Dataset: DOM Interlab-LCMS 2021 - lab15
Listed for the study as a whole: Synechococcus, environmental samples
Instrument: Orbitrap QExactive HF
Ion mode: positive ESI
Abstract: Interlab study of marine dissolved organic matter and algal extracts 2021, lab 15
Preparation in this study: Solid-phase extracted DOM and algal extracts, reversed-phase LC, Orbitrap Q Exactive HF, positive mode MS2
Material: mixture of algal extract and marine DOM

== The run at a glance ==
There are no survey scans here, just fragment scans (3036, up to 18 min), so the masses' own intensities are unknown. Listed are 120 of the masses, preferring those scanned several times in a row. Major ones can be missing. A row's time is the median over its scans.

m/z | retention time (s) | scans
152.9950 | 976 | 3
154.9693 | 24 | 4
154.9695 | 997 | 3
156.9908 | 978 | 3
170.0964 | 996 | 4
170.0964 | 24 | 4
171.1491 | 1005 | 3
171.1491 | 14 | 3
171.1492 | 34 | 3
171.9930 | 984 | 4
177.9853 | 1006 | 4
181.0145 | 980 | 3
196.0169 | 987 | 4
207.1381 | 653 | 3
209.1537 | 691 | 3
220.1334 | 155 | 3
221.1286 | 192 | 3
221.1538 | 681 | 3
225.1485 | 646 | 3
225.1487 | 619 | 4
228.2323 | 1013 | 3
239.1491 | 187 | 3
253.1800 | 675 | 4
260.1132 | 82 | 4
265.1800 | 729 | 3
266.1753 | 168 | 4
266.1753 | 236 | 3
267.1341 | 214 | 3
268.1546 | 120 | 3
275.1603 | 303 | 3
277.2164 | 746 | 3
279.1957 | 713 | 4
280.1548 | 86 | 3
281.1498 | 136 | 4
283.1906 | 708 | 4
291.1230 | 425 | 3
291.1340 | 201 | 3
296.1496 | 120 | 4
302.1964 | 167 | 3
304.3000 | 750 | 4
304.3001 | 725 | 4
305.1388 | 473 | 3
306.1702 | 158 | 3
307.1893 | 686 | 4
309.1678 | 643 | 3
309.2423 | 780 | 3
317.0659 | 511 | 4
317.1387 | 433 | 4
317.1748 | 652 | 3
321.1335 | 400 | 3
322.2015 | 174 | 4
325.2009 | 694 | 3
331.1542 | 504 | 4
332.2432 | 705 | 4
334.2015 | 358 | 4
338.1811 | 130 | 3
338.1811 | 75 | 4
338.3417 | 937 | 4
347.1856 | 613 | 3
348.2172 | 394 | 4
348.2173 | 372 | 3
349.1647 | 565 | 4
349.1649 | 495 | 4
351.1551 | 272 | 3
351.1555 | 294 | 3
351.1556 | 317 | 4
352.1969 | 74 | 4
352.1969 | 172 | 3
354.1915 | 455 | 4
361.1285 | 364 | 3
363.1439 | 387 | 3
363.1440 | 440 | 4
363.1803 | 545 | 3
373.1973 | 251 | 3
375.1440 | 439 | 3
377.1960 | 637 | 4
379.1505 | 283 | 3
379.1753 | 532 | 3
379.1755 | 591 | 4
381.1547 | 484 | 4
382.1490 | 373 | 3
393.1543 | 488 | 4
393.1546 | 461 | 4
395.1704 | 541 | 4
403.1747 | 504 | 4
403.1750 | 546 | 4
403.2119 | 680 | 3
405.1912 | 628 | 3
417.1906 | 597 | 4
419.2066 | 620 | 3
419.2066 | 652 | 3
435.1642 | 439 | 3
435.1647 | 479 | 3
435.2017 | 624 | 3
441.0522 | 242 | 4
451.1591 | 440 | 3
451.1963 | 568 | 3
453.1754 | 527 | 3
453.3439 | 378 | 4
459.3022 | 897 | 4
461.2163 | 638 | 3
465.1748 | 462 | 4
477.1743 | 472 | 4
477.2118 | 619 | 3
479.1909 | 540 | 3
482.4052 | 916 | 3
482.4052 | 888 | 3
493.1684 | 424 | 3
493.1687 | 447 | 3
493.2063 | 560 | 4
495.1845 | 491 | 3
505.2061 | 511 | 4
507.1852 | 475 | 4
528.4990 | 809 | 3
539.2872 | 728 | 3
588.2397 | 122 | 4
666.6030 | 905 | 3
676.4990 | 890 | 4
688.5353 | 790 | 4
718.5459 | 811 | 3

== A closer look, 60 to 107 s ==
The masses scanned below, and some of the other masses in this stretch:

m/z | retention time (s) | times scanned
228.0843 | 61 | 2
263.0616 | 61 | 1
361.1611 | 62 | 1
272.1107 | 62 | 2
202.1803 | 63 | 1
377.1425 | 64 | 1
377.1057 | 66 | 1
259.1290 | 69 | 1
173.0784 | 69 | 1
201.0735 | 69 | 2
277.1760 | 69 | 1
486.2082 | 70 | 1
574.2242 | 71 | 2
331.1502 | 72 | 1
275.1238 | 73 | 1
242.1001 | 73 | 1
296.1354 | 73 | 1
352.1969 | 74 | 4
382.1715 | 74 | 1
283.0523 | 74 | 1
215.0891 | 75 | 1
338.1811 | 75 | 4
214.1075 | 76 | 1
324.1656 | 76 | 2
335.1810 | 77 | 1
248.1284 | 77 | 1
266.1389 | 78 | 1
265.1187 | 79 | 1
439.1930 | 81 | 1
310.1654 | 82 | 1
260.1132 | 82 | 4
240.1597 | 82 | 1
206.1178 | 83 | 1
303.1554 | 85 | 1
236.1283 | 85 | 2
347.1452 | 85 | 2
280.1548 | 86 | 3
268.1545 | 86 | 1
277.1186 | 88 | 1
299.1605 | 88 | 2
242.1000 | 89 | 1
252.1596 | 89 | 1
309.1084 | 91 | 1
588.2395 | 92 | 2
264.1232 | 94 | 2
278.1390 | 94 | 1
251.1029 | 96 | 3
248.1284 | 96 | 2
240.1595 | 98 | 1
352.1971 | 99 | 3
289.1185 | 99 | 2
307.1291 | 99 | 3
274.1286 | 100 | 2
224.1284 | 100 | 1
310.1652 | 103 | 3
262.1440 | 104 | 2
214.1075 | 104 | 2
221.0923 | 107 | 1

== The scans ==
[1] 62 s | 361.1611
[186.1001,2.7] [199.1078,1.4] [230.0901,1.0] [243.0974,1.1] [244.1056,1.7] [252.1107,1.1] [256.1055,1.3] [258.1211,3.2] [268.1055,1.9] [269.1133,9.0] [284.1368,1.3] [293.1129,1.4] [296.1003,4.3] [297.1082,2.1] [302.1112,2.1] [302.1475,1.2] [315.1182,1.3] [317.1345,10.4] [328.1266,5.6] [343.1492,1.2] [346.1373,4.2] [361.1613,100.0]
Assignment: C15H25N2O8+; most likely C15H24N2O8 as [M+H]+. No structure assigned. Class: Carboxylic acids and derivatives.
Annotated peaks:
  199.1078 C9H15N2O3+
  243.0974 C10H15N2O5+
  244.1056 C10H16N2O5+•
  252.1107 C12H16N2O4+•
  256.1055 C11H16N2O5+•
  258.1211 C11H18N2O5+•
  268.1055 C12H16N2O5+•
  269.1133 C12H17N2O5+ loss of C3H8O3
  284.1368 C13H20N2O5+•
  293.1129 C14H17N2O5+
  296.1003 C13H16N2O6+•
  297.1082 C13H17N2O6+
  302.1112 C12H18N2O7+•
  302.1475 C13H22N2O6+•
  317.1345 C13H21N2O7+ loss of C2H4O
  328.1266 C14H20N2O7+•
  346.1373 C14H22N2O8+•
  361.1613 C15H25N2O8+ (precursor)

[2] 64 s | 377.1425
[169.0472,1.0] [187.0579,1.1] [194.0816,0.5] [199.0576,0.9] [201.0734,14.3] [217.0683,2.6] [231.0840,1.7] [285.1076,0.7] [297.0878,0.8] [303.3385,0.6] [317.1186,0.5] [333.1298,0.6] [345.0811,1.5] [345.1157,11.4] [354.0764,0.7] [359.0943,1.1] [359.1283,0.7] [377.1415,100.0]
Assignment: C14H26NaO10+; most likely C14H26O10 as [M+Na]+. No structure assigned. Class: Organooxygen compounds.
Annotated peaks:
  169.0472 C6H10NaO4+
  187.0579 C6H12NaO5+
  199.0576 C7H12NaO5+
  201.0734 C7H14NaO5+
  217.0683 C7H14NaO6+
  231.0840 C8H16NaO6+
  345.1157 C13H22NaO9+ loss of CH4O
  377.1415 C14H26NaO10+ (precursor)

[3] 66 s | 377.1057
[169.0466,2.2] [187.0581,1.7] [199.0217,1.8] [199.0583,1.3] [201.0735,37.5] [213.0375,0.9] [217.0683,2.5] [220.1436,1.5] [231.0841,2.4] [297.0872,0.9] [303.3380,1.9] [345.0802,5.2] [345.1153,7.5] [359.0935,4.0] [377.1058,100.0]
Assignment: C13H22NaO11+; most likely C13H22O11 as [M+Na]+. No structure assigned.
Annotated peaks:
  169.0466 C6H10NaO4+
  187.0581 C6H12NaO5+
  199.0217 C6H8NaO6+
  201.0735 C7H14NaO5+
  217.0683 C7H14NaO6+
  231.0841 C8H16NaO6+
  345.0802 C12H18NaO10+ loss of CH4O
  377.1058 C13H22NaO11+ (precursor)

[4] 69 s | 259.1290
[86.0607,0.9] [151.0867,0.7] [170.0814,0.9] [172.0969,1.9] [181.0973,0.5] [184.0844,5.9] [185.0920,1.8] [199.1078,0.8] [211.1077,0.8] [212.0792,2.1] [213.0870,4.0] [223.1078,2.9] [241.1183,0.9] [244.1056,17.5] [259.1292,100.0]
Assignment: C11H19N2O5+; most likely C11H18N2O5 as [M+H]+. No structure assigned.
Ranked candidates for C11H18N2O5 [M+H]+:
  aplysiapalythine C, CN=C1CC(O)(CO)CC(NCC(=O)O)=C1OC (0.29)
  COC1=C(NC=C(O)CO)CC(O)(CO)CC1=N (in silico) (0.06)
  none of these (0.65)
Annotated peaks:
  86.0607 C4H8NO+
  170.0814 C8H12NO3+ loss of C3H7NO2
  172.0969 C8H14NO3+ loss of C3H5NO2
  184.0844 C8H12N2O3+•
  185.0920 C8H13N2O3+ loss of C3H6O2
  199.1078 C9H15N2O3+ loss of C2H4O2
  211.1077 C10H15N2O3+ loss of CH4O2
  212.0792 C9H12N2O4+•
  213.0870 C9H13N2O4+ loss of C2H6O
  223.1078 C11H15N2O3+ loss of 2 H2O
  241.1183 C11H17N2O4+ loss of H2O
  244.1056 C10H16N2O5+•
  259.1292 C11H19N2O5+ (precursor)

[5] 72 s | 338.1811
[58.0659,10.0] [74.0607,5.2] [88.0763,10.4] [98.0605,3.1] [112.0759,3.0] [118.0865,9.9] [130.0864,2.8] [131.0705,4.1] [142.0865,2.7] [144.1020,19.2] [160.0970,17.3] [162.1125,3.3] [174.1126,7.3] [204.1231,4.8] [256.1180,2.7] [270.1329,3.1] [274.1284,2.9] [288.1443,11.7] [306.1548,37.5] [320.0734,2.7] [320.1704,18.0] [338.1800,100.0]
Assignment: Composition C14H28NO8+; not identified further.
Annotated peaks:
  58.0659 C3H8N+
  74.0607 C3H8NO+
  88.0763 C4H10NO+
  98.0605 C5H8NO+
  112.0759 C6H10NO+
  118.0865 C5H12NO2+
  130.0864 C6H12NO2+
  131.0705 C6H11O3+
  142.0865 C7H12NO2+
  144.1020 C7H14NO2+
  160.0970 C7H14NO3+
  162.1125 C7H16NO3+
  174.1126 C8H16NO3+
  204.1231 C9H18NO4+
  256.1180 C12H18NO5+
  274.1284 C12H20NO6+
  288.1443 C13H22NO6+
  306.1548 C13H24NO7+ loss of CH4O
  320.1704 C14H26NO7+ loss of H2O
  338.1800 C14H28NO8+ (precursor)

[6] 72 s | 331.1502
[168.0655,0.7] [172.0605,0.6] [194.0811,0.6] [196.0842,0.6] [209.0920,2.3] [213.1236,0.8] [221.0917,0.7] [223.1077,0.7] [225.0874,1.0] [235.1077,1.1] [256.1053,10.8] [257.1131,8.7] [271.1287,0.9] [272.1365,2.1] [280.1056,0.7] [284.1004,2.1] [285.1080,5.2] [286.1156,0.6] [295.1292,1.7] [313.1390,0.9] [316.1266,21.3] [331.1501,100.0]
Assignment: C14H23N2O7+; most likely C14H22N2O7 as [M+H]+. No structure assigned. Class: Carboxylic acids and derivatives.
Annotated peaks:
  209.0920 C10H13N2O3+
  225.0874 C10H13N2O4+
  235.1077 C12H15N2O3+
  256.1053 C11H16N2O5+•
  257.1131 C11H17N2O5+ loss of C3H6O2
  271.1287 C12H19N2O5+ loss of C2H4O2
  272.1365 C12H20N2O5+•
  285.1080 C12H17N2O6+ loss of C2H6O
  295.1292 C14H19N2O5+ loss of 2 H2O
  313.1390 C14H21N2O6+ loss of H2O
  316.1266 C13H20N2O7+•
  331.1501 C14H23N2O7+ (precursor)

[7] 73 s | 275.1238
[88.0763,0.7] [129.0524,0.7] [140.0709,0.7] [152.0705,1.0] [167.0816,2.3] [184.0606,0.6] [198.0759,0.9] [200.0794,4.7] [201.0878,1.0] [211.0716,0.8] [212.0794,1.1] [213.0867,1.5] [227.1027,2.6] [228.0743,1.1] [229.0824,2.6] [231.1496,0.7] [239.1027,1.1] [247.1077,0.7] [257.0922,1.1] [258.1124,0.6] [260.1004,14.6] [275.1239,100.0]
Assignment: C11H19N2O6+; most likely C11H18N2O6 as [M+H]+. No structure assigned.
Annotated peaks:
  88.0763 C4H10NO+
  140.0709 C7H10NO2+
  152.0705 C8H10NO2+
  167.0816 C8H11N2O2+
  184.0606 C8H10NO4+ loss of C3H9NO2
  198.0759 C9H12NO4+ loss of C2H7NO2
  200.0794 C8H12N2O4+•
  201.0878 C8H13N2O4+ loss of C3H6O2
  211.0716 C9H11N2O4+
  213.0867 C9H13N2O4+ loss of C2H6O2
  227.1027 C10H15N2O4+ loss of CH4O2
  229.0824 C9H13N2O5+ loss of C2H6O
  239.1027 C11H15N2O4+ loss of 2 H2O
  260.1004 C10H16N2O6+•
  275.1239 C11H19N2O6+ (precursor)

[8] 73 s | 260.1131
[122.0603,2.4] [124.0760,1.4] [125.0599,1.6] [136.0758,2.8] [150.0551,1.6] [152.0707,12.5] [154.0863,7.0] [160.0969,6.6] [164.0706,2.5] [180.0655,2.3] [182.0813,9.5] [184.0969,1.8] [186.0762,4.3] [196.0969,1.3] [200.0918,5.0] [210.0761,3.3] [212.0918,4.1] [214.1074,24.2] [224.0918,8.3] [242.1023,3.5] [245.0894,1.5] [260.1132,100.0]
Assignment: C11H18NO6+; most likely C11H17NO6 as [M+H]+. No structure assigned. Class: Carboxylic acids and derivatives.
Annotated peaks:
  122.0603 C7H8NO+
  124.0760 C7H10NO+
  125.0599 C7H9O2+
  136.0758 C8H10NO+
  150.0551 C8H8NO2+
  152.0707 C8H10NO2+
  154.0863 C8H12NO2+
  160.0969 C7H14NO3+
  164.0706 C9H10NO2+
  180.0655 C9H10NO3+
  182.0813 C9H12NO3+ loss of C2H6O3
  184.0969 C9H14NO3+ loss of C2H4O3
  186.0762 C8H12NO4+ loss of C3H6O2
  196.0969 C10H14NO3+ loss of CH2O2 + H2O
  200.0918 C9H14NO4+ loss of C2H4O2
  210.0761 C10H12NO4+
  212.0918 C10H14NO4+ loss of CH4O2
  214.1074 C10H16NO4+ loss of CH2O2
  224.0918 C11H14NO4+ loss of 2 H2O
  242.1023 C11H16NO5+ loss of H2O
  260.1132 C11H18NO6+ (precursor)

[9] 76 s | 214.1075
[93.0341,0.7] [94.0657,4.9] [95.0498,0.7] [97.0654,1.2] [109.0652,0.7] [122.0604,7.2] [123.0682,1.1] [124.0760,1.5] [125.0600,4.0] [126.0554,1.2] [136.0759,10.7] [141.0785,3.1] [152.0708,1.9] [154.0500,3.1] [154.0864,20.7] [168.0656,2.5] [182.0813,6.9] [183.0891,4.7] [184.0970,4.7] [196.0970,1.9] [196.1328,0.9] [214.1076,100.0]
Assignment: Composition C10H16NO4+; not identified further.
Annotated peaks:
  94.0657 C6H8N+
  97.0654 C6H9O+
  122.0604 C7H8NO+ loss of C3H8O3
  124.0760 C7H10NO+ loss of C3H6O3
  125.0600 C7H9O2+ loss of C3H7NO2
  126.0554 C6H8NO2+ loss of C4H8O2
  136.0759 C8H10NO+ loss of C2H6O3
  152.0708 C8H10NO2+ loss of C2H6O2
  154.0500 C7H8NO3+ loss of C3H8O
  154.0864 C8H12NO2+ loss of C2H4O2
  168.0656 C8H10NO3+ loss of C2H6O
  182.0813 C9H12NO3+ loss of CH4O
  183.0891 C9H13NO3+•
  184.0970 C9H14NO3+ loss of CH2O
  196.0970 C10H14NO3+ loss of H2O
  214.1076 C10H16NO4+ (precursor)

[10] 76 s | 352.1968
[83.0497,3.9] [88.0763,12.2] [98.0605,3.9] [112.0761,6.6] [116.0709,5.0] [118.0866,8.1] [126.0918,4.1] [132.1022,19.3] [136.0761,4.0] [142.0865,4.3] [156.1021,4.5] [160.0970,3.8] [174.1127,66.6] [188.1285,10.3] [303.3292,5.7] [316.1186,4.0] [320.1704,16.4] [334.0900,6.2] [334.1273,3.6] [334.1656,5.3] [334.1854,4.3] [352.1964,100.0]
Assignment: Best ion formula, uncertain: C15H30NO8+.
Annotated peaks:
  83.0497 C5H7O+
  88.0763 C4H10NO+
  98.0605 C5H8NO+
  112.0761 C6H10NO+
  116.0709 C5H10NO2+
  118.0866 C5H12NO2+
  126.0918 C7H12NO+
  132.1022 C6H14NO2+
  136.0761 C8H10NO+
  142.0865 C7H12NO2+
  156.1021 C8H14NO2+
  160.0970 C7H14NO3+
  174.1127 C8H16NO3+
  188.1285 C9H18NO3+
  320.1704 C14H26NO7+ loss of CH4O
  352.1964 C15H30NO8+ (precursor)

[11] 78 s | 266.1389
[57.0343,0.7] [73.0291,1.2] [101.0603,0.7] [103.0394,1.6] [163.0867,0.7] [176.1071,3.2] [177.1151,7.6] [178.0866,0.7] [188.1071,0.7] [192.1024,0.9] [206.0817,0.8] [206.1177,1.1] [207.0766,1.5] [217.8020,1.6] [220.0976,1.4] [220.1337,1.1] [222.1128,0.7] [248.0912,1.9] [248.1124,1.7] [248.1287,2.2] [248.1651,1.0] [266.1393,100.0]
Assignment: Composition C14H20NO4+; not identified further.
Annotated peaks:
  57.0343 C3H5O+
  73.0291 C3H5O2+
  101.0603 C5H9O2+
  103.0394 C4H7O3+
  176.1071 C11H14NO+ loss of C3H6O3
  178.0866 C10H12NO2+ loss of C4H8O2
  188.1071 C12H14NO+ loss of C2H6O3
  192.1024 C11H14NO2+ loss of C3H6O2
  206.0817 C11H12NO3+ loss of C3H8O
  206.1177 C12H16NO2+ loss of C2H4O2
  220.0976 C12H14NO3+ loss of C2H6O
  220.1337 C13H18NO2+ loss of CH2O2
  222.1128 C12H16NO3+ loss of C2H4O
  248.1287 C14H18NO3+ loss of H2O
  266.1393 C14H20NO4+ (precursor)

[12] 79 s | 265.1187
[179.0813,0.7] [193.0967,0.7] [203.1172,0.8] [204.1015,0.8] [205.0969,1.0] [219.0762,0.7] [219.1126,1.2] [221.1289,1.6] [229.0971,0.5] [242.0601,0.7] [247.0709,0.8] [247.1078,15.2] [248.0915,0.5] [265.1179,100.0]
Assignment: C13H17N2O4+; most likely C13H16N2O4 as [M+H]+. No structure assigned.
Annotated peaks:
  179.0813 C9H11N2O2+ loss of C4H6O2
  193.0967 C10H13N2O2+ loss of C3H4O2
  204.1015 C12H14NO2+ loss of CH3NO2
  205.0969 C11H13N2O2+ loss of C2H4O2
  219.0762 C11H11N2O3+ loss of C2H6O
  219.1126 C12H15N2O2+ loss of CH2O2
  221.1289 C12H17N2O2+ loss of CO2
  247.1078 C13H15N2O3+ loss of H2O
  265.1179 C13H17N2O4+ (precursor)

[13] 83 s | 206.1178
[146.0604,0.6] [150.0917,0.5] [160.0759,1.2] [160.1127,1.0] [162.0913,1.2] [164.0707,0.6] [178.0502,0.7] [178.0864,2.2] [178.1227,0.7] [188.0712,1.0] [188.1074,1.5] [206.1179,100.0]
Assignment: Composition C12H16NO2+; not identified further.
Annotated peaks:
  146.0604 C9H8NO+ loss of C3H8O
  150.0917 C9H12NO+ loss of C3H4O
  160.0759 C10H10NO+ loss of C2H6O
  160.1127 C11H14N+ loss of CH2O2
  162.0913 C10H12NO+ loss of C2H4O
  164.0707 C9H10NO2+ loss of C3H6
  178.0864 C10H12NO2+ loss of C2H4
  178.1227 C11H16NO+ loss of CO
  188.1074 C12H14NO+ loss of H2O
  206.1179 C12H16NO2+ (precursor)

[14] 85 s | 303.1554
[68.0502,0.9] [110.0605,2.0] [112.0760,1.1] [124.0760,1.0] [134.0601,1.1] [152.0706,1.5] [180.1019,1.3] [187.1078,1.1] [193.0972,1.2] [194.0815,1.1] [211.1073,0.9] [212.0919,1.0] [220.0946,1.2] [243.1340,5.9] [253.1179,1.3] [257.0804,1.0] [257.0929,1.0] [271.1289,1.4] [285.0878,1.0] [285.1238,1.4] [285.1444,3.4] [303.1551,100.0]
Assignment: Best ion formula, uncertain: C13H23N2O6+.
Annotated peaks:
  68.0502 C4H6N+
  110.0605 C6H8NO+
  112.0760 C6H10NO+
  124.0760 C7H10NO+
  134.0601 C8H8NO+
  152.0706 C8H10NO2+
  180.1019 C10H14NO2+
  187.1078 C8H15N2O3+
  193.0972 C10H13N2O2+
  194.0815 C10H12NO3+
  211.1073 C10H15N2O3+ loss of C3H8O3
  212.0919 C10H14NO4+ loss of C3H9NO2
  243.1340 C11H19N2O4+ loss of C2H4O2
  271.1289 C12H19N2O5+ loss of CH4O
  285.1444 C13H21N2O5+ loss of H2O
  303.1551 C13H23N2O6+ (precursor)

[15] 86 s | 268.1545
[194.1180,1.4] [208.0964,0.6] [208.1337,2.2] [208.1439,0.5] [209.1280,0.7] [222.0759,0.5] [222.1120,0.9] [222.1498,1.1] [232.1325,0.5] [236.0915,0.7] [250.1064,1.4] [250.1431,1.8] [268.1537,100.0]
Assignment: Composition C14H22NO4+; not identified further.
Annotated peaks:
  194.1180 C11H16NO2+ loss of C3H6O2
  208.0964 C11H14NO3+ loss of C3H8O
  208.1337 C12H18NO2+ loss of C2H4O2
  222.1120 C12H16NO3+ loss of C2H6O
  222.1498 C13H20NO2+ loss of CH2O2
  268.1537 C14H22NO4+ (precursor)

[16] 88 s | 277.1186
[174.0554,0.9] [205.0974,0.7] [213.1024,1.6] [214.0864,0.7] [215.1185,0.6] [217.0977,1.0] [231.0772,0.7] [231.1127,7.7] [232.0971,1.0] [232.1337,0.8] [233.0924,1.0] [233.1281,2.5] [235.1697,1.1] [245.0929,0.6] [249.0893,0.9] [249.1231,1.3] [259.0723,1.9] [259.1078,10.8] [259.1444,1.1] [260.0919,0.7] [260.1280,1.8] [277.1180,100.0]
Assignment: Composition C14H17N2O4+; not identified further.
Annotated peaks:
  174.0554 C10H8NO2+
  205.0974 C11H13N2O2+ loss of C3H4O2
  213.1024 C13H13N2O+ loss of CH2O2 + H2O
  214.0864 C13H12NO2+ loss of CH5NO2
  215.1185 C13H15N2O+ loss of CH2O3
  217.0977 C12H13N2O2+ loss of C2H4O2
  231.0772 C12H11N2O3+ loss of C2H6O
  231.1127 C13H15N2O2+ loss of CH2O2
  232.0971 C13H14NO3+ loss of CH3NO
  233.0924 C12H13N2O3+ loss of C2H4O
  233.1281 C13H17N2O2+ loss of CO2
  245.0929 C13H13N2O3+ loss of CH4O
  249.1231 C13H17N2O3+ loss of CO
  259.1078 C14H15N2O3+ loss of H2O
  260.0919 C14H14NO4+ loss of NH3
  277.1180 C14H17N2O4+ (precursor)

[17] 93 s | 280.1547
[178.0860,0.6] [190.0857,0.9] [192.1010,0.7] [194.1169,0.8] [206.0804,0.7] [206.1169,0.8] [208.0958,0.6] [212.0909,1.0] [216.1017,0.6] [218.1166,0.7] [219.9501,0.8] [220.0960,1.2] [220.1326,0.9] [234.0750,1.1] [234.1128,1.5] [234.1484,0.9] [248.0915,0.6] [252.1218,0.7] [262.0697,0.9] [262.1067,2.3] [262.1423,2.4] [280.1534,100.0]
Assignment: Composition C15H22NO4+; not identified further. This scan alone may not settle the call.

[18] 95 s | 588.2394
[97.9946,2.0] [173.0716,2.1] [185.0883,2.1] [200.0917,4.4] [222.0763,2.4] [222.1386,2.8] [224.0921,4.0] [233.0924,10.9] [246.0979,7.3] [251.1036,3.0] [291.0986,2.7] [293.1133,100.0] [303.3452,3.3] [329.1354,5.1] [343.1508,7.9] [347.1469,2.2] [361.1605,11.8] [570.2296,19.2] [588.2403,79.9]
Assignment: Level 4: C27H34FN7O5S | [M+H]+.
Annotated peaks:
  233.0924 C12H13N2O3+
  570.2296 C27H33FN7O4S+ loss of H2O
  588.2403 C27H35FN7O5S+ (precursor)

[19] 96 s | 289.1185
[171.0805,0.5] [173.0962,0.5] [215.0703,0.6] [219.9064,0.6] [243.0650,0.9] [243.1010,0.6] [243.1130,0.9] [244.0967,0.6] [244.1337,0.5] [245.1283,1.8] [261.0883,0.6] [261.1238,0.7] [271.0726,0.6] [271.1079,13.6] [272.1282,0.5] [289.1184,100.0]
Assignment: Composition C15H17N2O4+; not identified further.
Annotated peaks:
  215.0703 C13H11O3+ loss of C2H6N2O
  243.0650 C14H11O4+ loss of CH6N2
  243.1130 C14H15N2O2+ loss of CH2O2
  244.0967 C14H14NO3+ loss of CH3NO
  245.1283 C14H17N2O2+ loss of CO2
  261.0883 C13H13N2O4+ loss of C2H4
  261.1238 C14H17N2O3+ loss of CO
  271.1079 C15H15N2O3+ loss of H2O
  289.1184 C15H17N2O4+ (precursor)

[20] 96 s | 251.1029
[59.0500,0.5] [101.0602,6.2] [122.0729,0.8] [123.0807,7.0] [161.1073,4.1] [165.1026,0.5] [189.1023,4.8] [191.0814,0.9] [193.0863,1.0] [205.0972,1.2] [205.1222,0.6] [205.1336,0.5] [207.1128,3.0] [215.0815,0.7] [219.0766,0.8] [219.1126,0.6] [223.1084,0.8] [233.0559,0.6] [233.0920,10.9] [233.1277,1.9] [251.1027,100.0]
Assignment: Composition C12H15N2O4+; not identified further.
Annotated peaks:
  59.0500 C3H7O+
  101.0602 C5H9O2+
  123.0807 C8H11O+
  161.1073 C10H13N2+ loss of C2H2O4
  165.1026 C9H13N2O+ loss of C3H2O3
  189.1023 C11H13N2O+ loss of CH2O3
  191.0814 C10H11N2O2+ loss of C2H4O2
  193.0863 C11H13O3+ loss of CH2N2O
  205.0972 C11H13N2O2+ loss of CH2O2
  207.1128 C11H15N2O2+ loss of CO2
  215.0815 C12H11N2O2+ loss of 2 H2O
  219.0766 C11H11N2O3+ loss of CH4O
  223.1084 C11H15N2O3+ loss of CO
  233.0920 C12H13N2O3+ loss of H2O
  251.1027 C12H15N2O4+ (precursor)

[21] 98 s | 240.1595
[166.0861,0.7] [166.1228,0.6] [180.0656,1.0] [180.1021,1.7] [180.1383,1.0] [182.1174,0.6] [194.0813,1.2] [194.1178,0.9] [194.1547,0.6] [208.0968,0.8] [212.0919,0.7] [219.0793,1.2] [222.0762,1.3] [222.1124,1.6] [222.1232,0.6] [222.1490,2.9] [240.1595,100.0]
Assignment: Composition C13H22NO3+; not identified further.
Annotated peaks:
  166.0861 C9H12NO2+ loss of C4H10O
  166.1228 C10H16NO+ loss of C3H6O2
  180.1021 C10H14NO2+ loss of C3H8O
  180.1383 C11H18NO+ loss of C2H4O2
  182.1174 C10H16NO2+ loss of C3H6O
  194.1178 C11H16NO2+ loss of C2H6O
  194.1547 C12H20NO+ loss of CH2O2
  222.1490 C13H20NO2+ loss of H2O
  240.1595 C13H22NO3+ (precursor)

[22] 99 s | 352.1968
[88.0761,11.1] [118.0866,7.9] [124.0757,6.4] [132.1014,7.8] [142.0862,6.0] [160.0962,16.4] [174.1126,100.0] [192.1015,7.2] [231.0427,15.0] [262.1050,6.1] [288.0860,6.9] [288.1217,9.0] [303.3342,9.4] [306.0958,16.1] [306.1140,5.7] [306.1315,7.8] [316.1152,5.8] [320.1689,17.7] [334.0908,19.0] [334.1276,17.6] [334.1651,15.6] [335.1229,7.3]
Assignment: Best ion formula, uncertain: C15H30NO8+. This spectrum alone may not be enough to confirm it.

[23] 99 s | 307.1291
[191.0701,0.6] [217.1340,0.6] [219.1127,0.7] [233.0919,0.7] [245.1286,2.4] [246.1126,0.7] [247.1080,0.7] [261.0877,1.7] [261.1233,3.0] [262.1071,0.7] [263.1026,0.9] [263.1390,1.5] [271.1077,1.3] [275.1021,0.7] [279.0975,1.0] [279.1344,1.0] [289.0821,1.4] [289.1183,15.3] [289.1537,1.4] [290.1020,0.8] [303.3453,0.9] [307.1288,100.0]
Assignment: Composition C15H19N2O5+; not identified further.
Annotated peaks:
  219.1127 C12H15N2O2+ loss of C3H4O3
  233.0919 C12H13N2O3+ loss of C3H6O2
  245.1286 C14H17N2O2+ loss of CH2O3
  246.1126 C14H16NO3+ loss of CH3NO2
  247.1080 C13H15N2O3+ loss of C2H4O2
  261.0877 C13H13N2O4+ loss of C2H6O
  261.1233 C14H17N2O3+ loss of CH2O2
  262.1071 C14H16NO4+ loss of CH3NO
  263.1026 C13H15N2O4+ loss of C2H4O
  263.1390 C14H19N2O3+ loss of CO2
  271.1077 C15H15N2O3+ loss of 2 H2O
  279.0975 C13H15N2O5+ loss of C2H4
  279.1344 C14H19N2O4+ loss of CO
  289.1183 C15H17N2O4+ loss of H2O
  290.1020 C15H16NO5+ loss of NH3
  307.1288 C15H19N2O5+ (precursor)

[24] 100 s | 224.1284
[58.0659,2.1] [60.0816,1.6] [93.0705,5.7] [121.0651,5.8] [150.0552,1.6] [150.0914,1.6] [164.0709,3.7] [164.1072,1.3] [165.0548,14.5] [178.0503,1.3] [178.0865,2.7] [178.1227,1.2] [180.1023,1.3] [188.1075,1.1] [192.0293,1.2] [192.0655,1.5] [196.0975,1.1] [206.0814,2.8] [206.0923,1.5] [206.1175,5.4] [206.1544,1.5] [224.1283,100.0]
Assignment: Composition C12H18NO3+; not identified further.
Annotated peaks:
  58.0659 C3H8N+
  60.0816 C3H10N+
  93.0705 C7H9+
  121.0651 C8H9O+
  150.0552 C8H8NO2+ loss of C4H10O
  150.0914 C9H12NO+ loss of C3H6O2
  164.0709 C9H10NO2+ loss of C3H8O
  164.1072 C10H14NO+ loss of C2H4O2
  165.0548 C9H9O3+ loss of C3H9N
  178.0865 C10H12NO2+ loss of C2H6O
  178.1227 C11H16NO+ loss of CH2O2
  180.1023 C10H14NO2+ loss of C2H4O
  188.1075 C12H14NO+ loss of 2 H2O
  196.0975 C10H14NO3+ loss of C2H4
  206.1175 C12H16NO2+ loss of H2O
  224.1283 C12H18NO3+ (precursor)

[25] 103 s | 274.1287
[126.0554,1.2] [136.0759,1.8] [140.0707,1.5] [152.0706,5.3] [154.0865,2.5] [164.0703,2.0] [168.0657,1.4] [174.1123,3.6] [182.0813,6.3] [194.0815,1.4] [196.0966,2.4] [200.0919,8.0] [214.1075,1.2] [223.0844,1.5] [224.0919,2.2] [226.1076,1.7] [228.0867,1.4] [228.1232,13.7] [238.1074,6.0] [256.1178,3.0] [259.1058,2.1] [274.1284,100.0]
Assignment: Composition C12H20NO6+; not identified further. Class: Carboxylic acids and derivatives.
Annotated peaks:
  126.0554 C6H8NO2+
  136.0759 C8H10NO+
  140.0707 C7H10NO2+
  152.0706 C8H10NO2+
  154.0865 C8H12NO2+
  164.0703 C9H10NO2+
  168.0657 C8H10NO3+
  174.1123 C8H16NO3+
  182.0813 C9H12NO3+ loss of C3H8O3
  194.0815 C10H12NO3+
  196.0966 C10H14NO3+ loss of C2H6O3
  200.0919 C9H14NO4+ loss of C3H6O2
  214.1075 C10H16NO4+ loss of C2H4O2
  223.0844 C11H13NO4+•
  224.0919 C11H14NO4+
  226.1076 C11H16NO4+ loss of CH4O2
  228.0867 C10H14NO5+ loss of C2H6O
  228.1232 C11H18NO4+ loss of CH2O2
  238.1074 C12H16NO4+ loss of 2 H2O
  256.1178 C12H18NO5+ loss of H2O
  259.1058 C11H17NO6+•
  274.1284 C12H20NO6+ (precursor)

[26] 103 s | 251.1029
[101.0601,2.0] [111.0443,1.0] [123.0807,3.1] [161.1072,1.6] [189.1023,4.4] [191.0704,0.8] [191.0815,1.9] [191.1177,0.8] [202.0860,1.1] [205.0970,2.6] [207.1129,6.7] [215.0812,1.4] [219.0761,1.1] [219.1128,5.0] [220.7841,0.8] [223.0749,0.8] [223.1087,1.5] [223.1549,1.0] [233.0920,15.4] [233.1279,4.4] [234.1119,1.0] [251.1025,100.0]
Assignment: Composition C12H15N2O4+; not identified further.
Annotated peaks:
  101.0601 C5H9O2+
  111.0443 C6H7O2+
  123.0807 C8H11O+
  161.1072 C10H13N2+ loss of C2H2O4
  189.1023 C11H13N2O+ loss of CH2O3
  191.0704 C11H11O3+ loss of CH4N2O
  191.0815 C10H11N2O2+ loss of C2H4O2
  205.0970 C11H13N2O2+ loss of CH2O2
  207.1129 C11H15N2O2+ loss of CO2
  215.0812 C12H11N2O2+ loss of 2 H2O
  219.0761 C11H11N2O3+ loss of CH4O
  223.1087 C11H15N2O3+ loss of CO
  233.0920 C12H13N2O3+ loss of H2O
  251.1025 C12H15N2O4+ (precursor)

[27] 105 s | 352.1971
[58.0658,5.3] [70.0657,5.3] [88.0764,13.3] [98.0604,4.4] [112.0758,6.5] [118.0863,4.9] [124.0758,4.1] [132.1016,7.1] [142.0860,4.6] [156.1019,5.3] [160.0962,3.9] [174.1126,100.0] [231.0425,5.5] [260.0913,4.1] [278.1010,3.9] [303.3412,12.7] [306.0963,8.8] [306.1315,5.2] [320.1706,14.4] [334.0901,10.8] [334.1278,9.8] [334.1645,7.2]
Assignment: C15H30NO8+; most likely C15H29NO8 as [M+H]+. No structure assigned.
Annotated peaks:
  58.0658 C3H8N+
  70.0657 C4H8N+
  88.0764 C4H10NO+
  98.0604 C5H8NO+
  112.0758 C6H10NO+
  118.0863 C5H12NO2+
  124.0758 C7H10NO+
  132.1016 C6H14NO2+
  142.0860 C7H12NO2+
  156.1019 C8H14NO2+
  174.1126 C8H16NO3+
  320.1706 C14H26NO7+ loss of CH4O

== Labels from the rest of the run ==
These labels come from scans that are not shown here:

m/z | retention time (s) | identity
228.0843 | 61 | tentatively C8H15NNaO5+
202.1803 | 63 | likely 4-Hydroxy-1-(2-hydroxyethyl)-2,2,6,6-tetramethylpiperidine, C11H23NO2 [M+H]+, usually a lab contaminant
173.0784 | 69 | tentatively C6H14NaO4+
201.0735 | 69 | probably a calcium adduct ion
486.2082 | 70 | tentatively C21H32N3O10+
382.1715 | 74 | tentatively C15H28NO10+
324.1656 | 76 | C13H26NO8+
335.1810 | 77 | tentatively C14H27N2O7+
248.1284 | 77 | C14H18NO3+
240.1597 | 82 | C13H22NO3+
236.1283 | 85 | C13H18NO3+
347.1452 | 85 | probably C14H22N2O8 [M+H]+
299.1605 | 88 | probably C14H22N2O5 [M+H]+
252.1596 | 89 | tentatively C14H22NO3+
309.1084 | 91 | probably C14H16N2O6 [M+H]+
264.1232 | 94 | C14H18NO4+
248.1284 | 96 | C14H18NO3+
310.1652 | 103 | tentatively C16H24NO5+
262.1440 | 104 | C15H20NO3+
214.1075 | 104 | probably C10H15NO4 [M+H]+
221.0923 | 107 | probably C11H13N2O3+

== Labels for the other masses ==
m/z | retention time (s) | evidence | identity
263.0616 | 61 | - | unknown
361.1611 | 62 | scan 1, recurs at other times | probably C15H24N2O8 [M+H]+ (perhaps background, or a peak's tail)
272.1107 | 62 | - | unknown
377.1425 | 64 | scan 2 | probably C14H26O10 [M+Na]+
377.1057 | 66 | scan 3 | probably C13H22O11 [M+Na]+
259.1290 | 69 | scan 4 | probably C11H18N2O5 [M+H]+
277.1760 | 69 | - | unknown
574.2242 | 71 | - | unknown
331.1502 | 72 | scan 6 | probably C14H22N2O7 [M+H]+
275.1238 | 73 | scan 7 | probably C11H18N2O6 [M+H]+
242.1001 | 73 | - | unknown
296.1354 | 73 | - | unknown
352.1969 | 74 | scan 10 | tentatively C15H30NO8+
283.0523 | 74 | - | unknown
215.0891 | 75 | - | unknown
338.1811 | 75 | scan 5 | C14H28NO8+
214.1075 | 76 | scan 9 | C10H16NO4+
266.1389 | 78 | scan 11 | C14H20NO4+
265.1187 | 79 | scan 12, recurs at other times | probably C13H16N2O4 [M+H]+ (perhaps background, or a peak's tail)
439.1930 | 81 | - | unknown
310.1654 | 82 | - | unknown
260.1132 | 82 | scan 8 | probably C11H17NO6 [M+H]+
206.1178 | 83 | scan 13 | C12H16NO2+
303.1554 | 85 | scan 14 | tentatively C13H23N2O6+
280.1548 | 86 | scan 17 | probably C15H22NO4+
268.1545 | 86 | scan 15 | C14H22NO4+
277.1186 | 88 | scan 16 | C14H17N2O4+
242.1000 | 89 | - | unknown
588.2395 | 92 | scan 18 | probably C27H34FN7O5S [M+H]+
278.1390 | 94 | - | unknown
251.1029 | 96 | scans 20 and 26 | C12H15N2O4+
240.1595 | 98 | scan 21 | C13H22NO3+
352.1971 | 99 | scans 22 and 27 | probably C15H29NO8 [M+H]+
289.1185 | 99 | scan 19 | C15H17N2O4+
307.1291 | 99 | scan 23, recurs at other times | C15H19N2O5+ (perhaps background, or a peak's tail)
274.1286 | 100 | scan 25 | C12H20NO6+
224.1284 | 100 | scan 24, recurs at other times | C12H18NO3+ (perhaps background, or a peak's tail)